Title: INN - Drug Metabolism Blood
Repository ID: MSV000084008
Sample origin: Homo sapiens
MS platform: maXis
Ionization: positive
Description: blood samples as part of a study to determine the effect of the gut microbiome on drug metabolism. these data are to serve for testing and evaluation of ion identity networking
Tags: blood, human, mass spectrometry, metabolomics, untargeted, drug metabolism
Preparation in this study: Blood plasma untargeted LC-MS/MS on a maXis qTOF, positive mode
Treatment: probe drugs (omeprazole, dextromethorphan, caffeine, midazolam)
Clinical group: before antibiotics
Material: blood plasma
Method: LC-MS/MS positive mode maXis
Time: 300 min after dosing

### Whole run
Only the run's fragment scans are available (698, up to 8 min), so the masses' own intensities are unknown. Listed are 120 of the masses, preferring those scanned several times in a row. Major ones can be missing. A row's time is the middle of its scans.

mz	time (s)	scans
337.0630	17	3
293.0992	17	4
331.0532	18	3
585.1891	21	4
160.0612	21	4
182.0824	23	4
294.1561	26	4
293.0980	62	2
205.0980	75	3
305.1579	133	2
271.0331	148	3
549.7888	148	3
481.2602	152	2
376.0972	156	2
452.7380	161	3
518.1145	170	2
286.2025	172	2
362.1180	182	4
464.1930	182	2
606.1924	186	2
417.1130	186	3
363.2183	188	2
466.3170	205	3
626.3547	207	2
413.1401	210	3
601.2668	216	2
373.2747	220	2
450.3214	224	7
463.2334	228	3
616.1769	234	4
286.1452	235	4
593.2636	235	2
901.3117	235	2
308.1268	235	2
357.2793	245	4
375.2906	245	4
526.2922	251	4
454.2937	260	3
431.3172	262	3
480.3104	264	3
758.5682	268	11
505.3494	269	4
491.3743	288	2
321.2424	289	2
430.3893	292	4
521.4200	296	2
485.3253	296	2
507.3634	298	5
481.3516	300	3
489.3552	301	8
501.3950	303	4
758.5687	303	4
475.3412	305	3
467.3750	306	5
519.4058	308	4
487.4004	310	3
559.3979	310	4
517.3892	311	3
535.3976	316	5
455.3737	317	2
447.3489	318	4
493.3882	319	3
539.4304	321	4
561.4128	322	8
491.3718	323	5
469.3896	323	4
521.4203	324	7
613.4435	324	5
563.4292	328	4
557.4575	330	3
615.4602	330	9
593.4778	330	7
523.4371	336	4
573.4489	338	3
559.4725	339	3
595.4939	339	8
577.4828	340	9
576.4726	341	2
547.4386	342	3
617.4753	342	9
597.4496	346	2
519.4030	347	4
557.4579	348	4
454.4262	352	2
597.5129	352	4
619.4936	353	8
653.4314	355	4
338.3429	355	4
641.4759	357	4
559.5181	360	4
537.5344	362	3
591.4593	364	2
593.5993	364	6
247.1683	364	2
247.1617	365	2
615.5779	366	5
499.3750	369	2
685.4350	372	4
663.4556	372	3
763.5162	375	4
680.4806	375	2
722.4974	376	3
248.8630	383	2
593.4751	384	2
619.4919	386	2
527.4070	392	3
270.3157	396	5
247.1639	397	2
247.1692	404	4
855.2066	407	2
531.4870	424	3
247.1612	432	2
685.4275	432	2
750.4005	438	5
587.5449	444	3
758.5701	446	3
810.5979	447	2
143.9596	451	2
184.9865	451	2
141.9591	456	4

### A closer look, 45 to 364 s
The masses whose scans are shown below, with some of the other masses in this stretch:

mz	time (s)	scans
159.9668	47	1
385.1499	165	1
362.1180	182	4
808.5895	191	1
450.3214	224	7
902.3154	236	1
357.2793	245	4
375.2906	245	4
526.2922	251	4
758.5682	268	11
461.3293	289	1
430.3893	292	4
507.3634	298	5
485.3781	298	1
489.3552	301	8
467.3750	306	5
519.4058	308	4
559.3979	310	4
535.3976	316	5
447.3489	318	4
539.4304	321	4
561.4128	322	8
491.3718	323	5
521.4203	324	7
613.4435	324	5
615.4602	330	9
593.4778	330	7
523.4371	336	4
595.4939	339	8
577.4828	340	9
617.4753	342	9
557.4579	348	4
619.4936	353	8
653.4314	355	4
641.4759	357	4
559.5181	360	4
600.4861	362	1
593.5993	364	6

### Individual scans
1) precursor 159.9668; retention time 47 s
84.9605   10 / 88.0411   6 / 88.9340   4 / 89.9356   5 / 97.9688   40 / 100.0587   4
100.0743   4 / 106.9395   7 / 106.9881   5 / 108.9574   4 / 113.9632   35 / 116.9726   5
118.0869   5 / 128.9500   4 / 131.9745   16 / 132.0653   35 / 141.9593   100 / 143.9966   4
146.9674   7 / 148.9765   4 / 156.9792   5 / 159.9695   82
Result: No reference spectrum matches. Formula: undetermined.

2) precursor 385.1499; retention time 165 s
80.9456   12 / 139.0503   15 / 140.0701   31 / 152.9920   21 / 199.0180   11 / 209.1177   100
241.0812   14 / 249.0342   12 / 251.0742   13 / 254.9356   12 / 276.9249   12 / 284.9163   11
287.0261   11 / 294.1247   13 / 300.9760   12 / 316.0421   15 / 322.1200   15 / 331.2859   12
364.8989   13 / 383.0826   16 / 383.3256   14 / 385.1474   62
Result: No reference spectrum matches. Tentative formulas, best first: C17H26N2O6P+, score 0.13. Neutral losses: C6H8O6 to 209.1177.

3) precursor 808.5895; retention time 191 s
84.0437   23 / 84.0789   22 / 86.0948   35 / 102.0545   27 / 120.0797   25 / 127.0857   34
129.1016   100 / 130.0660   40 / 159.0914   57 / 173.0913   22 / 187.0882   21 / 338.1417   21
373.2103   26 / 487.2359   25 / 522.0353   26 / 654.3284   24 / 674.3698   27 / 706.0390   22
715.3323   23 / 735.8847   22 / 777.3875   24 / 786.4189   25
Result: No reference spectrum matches. Formula: undetermined. Small ions: 102.0545 C4H8NO2+, 86.0948 C5H12N+, 84.0789 C5H10N+. Possible markers: 86.0948 (leucine or isoleucine immonium), 84.0789 (lysine or pipecolate immonium).

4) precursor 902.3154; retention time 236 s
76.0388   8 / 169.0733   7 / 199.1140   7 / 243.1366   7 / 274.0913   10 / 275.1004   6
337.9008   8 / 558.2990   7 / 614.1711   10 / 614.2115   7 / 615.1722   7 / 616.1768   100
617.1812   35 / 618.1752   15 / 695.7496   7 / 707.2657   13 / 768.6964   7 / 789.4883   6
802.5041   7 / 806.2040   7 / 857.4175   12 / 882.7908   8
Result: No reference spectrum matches. Formula: undetermined. Small ions: 76.0388 C2H6NO2+.

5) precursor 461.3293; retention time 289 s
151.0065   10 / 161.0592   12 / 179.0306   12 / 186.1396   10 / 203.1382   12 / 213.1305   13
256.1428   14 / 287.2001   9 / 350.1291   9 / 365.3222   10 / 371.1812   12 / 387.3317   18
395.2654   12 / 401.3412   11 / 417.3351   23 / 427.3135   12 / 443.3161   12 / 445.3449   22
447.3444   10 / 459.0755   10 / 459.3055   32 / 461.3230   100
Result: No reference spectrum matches. Formula: undetermined. Neutral losses: H2O to 443.3161, C2H2O3 to 387.3317.

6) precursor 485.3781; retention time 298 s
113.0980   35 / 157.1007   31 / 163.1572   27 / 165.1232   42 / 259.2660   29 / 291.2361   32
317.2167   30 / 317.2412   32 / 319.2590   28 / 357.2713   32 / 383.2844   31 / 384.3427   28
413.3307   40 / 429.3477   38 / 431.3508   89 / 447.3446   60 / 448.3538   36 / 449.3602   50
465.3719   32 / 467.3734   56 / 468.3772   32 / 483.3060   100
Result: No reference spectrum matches. Formula: undetermined. Neutral losses: HF to 465.3719, 2 H2O to 449.3602. Small ions: 163.1572 C6H19N4O+, 113.0980 C7H13O+.

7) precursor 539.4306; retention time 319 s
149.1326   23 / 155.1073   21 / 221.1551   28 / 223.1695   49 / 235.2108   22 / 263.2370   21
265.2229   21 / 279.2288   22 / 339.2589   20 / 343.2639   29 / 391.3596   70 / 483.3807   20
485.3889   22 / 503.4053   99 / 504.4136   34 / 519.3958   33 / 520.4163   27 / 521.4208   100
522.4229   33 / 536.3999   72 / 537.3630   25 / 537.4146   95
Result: Tentative composition C32H59O6+. A better scan would help confirm this. Confidence 0.68.
Annotated peaks:
149.1326 = C11H17+
155.1073 = C9H15O2+
221.1551 = C14H21O2+
223.1695 = C14H23O2+
263.2370 = C18H31O+
279.2288 = C18H31O2+
391.3596 = C26H47O2+
485.3889 = C28H53O6+
503.4053 = C32H55O4+
521.4208 = C32H57O5+

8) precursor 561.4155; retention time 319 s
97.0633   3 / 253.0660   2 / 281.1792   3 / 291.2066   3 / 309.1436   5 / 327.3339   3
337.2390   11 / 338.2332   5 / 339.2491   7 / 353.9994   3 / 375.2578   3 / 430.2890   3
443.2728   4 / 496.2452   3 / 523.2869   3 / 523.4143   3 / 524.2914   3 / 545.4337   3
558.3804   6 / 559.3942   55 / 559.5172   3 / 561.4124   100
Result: Tentative composition C32H58NaO6+. A better scan would help confirm this.

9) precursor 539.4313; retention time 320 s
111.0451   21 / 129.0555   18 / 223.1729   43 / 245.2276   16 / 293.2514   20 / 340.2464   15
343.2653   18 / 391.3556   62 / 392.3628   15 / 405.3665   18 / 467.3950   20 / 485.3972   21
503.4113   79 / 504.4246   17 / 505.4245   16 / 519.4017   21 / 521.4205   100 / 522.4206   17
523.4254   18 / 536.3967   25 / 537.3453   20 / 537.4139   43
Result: Tentative composition C32H59O6+. Confidence 0.59.
Annotated peaks:
111.0451 = C6H7O2+
129.0555 = C6H9O3+
245.2276 = C18H29+
391.3556 = C26H47O2+
485.3972 = C32H53O3+
503.4113 = C32H55O4+
521.4205 = C32H57O5+

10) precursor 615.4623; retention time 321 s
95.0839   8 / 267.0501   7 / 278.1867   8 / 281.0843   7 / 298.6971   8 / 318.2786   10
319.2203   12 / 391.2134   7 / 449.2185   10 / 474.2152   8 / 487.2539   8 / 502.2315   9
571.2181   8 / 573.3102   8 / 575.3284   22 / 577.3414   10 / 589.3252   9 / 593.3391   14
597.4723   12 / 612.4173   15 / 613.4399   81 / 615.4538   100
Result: Tentative composition C36H64NaO6+. A better scan would help confirm this.

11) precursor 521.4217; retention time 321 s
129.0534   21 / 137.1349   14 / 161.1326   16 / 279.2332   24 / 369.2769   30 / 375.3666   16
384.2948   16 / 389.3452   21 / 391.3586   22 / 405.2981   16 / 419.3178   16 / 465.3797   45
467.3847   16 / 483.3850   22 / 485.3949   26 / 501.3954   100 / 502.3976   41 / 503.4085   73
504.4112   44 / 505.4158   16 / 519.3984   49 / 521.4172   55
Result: Tentative composition C32H57O5+. A better scan would help confirm this.

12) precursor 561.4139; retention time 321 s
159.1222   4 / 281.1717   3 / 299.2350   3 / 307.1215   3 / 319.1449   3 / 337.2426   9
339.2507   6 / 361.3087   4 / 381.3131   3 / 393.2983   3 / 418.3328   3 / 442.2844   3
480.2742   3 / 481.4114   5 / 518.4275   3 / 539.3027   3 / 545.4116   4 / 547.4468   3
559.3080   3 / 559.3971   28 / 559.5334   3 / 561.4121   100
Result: Tentative composition C32H58NaO6+. A better scan would help confirm this.

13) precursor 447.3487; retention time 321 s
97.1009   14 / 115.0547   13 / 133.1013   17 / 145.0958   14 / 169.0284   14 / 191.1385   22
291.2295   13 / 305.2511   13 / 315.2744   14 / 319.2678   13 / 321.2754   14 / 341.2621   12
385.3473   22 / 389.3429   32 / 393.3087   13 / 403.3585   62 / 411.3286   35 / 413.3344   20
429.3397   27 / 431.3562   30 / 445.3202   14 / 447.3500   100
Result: Tentative composition C28H47O4+. Confidence 0.59.
Annotated peaks:
97.1009 = C7H13+
115.0547 = C9H7+
133.1013 = C10H13+
291.2295 = C19H31O2+
305.2511 = C20H33O2+
321.2754 = C21H37O2+
385.3473 = C27H45O+
389.3429 = C26H45O2+
403.3585 = C27H47O2+
411.3286 = C28H43O2+
429.3397 = C28H45O3+
447.3500 = precursor

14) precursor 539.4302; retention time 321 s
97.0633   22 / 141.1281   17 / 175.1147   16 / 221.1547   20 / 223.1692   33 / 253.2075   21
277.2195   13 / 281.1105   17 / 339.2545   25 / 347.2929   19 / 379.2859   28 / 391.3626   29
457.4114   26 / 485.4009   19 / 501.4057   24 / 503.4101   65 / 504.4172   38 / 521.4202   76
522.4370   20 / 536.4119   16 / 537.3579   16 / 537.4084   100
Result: Tentative composition C32H59O6+. Confidence 0.57.
Annotated peaks:
97.0633 = C6H9O+
141.1281 = C9H17O+
221.1547 = C14H21O2+
223.1692 = C14H23O2+
277.2195 = C18H29O2+
339.2545 = C20H35O4+
347.2929 = C23H39O2+
379.2859 = C23H39O4+
485.4009 = C32H53O3+
503.4101 = C32H55O4+
521.4202 = C32H57O5+
Ranked candidates for C32H58O6 [M+H]+:
13,20-dioxodotriacontanedioic acid, O=C(O)CCCCCCCCCCCC(=O)CCCCCCC(=O)CCCCCCCCCCCC(=O)O (14%)
2-octyl-4-oxo-6-(6-oxoheptadecyl)heptanedioic acid, CCCCCCCCCCCC(=O)CCCCCC(CC(=O)CC(CCCCCCCC)C(=O)O)C(=O)O (4%)
O=C1CCCC(C(O)CO)(C2CCCCCCCCCCCCCC(=O)O2)CCCCCCCCCCO1 (4%)
2,7-didodecyl-4,5-dioxooctanedioic acid, CCCCCCCCCCCCC(CC(=O)C(=O)CC(CCCCCCCCCCCC)C(=O)O)C(=O)O (4%)
something else (74%)

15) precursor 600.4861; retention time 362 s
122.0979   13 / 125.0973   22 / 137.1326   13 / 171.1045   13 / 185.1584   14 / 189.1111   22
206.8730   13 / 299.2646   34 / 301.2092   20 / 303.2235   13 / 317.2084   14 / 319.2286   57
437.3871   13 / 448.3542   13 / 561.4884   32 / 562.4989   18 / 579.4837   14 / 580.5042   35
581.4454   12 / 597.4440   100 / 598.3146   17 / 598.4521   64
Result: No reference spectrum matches. Formula: undetermined. Small ions: 122.0979 C8H12N+.

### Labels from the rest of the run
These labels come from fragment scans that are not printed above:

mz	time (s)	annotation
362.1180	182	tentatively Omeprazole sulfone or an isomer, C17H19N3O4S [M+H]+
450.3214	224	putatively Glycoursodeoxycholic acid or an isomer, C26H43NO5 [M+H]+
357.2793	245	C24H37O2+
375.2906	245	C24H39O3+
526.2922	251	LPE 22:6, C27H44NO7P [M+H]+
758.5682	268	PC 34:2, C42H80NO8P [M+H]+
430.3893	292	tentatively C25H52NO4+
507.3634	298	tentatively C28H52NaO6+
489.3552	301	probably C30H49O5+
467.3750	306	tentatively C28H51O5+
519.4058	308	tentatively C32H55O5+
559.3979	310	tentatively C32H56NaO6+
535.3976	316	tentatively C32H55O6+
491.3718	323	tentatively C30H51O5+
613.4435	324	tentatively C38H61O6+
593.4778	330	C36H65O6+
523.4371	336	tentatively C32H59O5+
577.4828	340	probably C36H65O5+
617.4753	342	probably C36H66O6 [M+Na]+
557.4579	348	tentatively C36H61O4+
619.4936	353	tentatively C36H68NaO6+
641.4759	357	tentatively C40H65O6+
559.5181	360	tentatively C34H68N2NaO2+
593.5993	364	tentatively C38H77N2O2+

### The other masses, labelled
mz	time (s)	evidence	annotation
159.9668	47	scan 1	unknown
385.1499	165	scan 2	unknown
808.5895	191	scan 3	unknown
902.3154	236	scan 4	unknown
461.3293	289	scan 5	unknown
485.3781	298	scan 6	unknown
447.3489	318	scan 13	tentatively C28H47O4+
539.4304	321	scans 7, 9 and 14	tentatively C32H59O6+
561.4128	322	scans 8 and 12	tentatively C32H58NaO6+
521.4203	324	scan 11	tentatively C32H57O5+
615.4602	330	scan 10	tentatively C36H64NaO6+
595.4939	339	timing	probably [M+H]+ of the molecule that gives 617.4753 (C36H66O6)
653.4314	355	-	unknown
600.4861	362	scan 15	unknown

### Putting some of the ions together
- At 342 s, 2 masses probably come from one molecule, C36H66O6: 617.4753 [M+Na]+ and 595.4939 [M+H]+.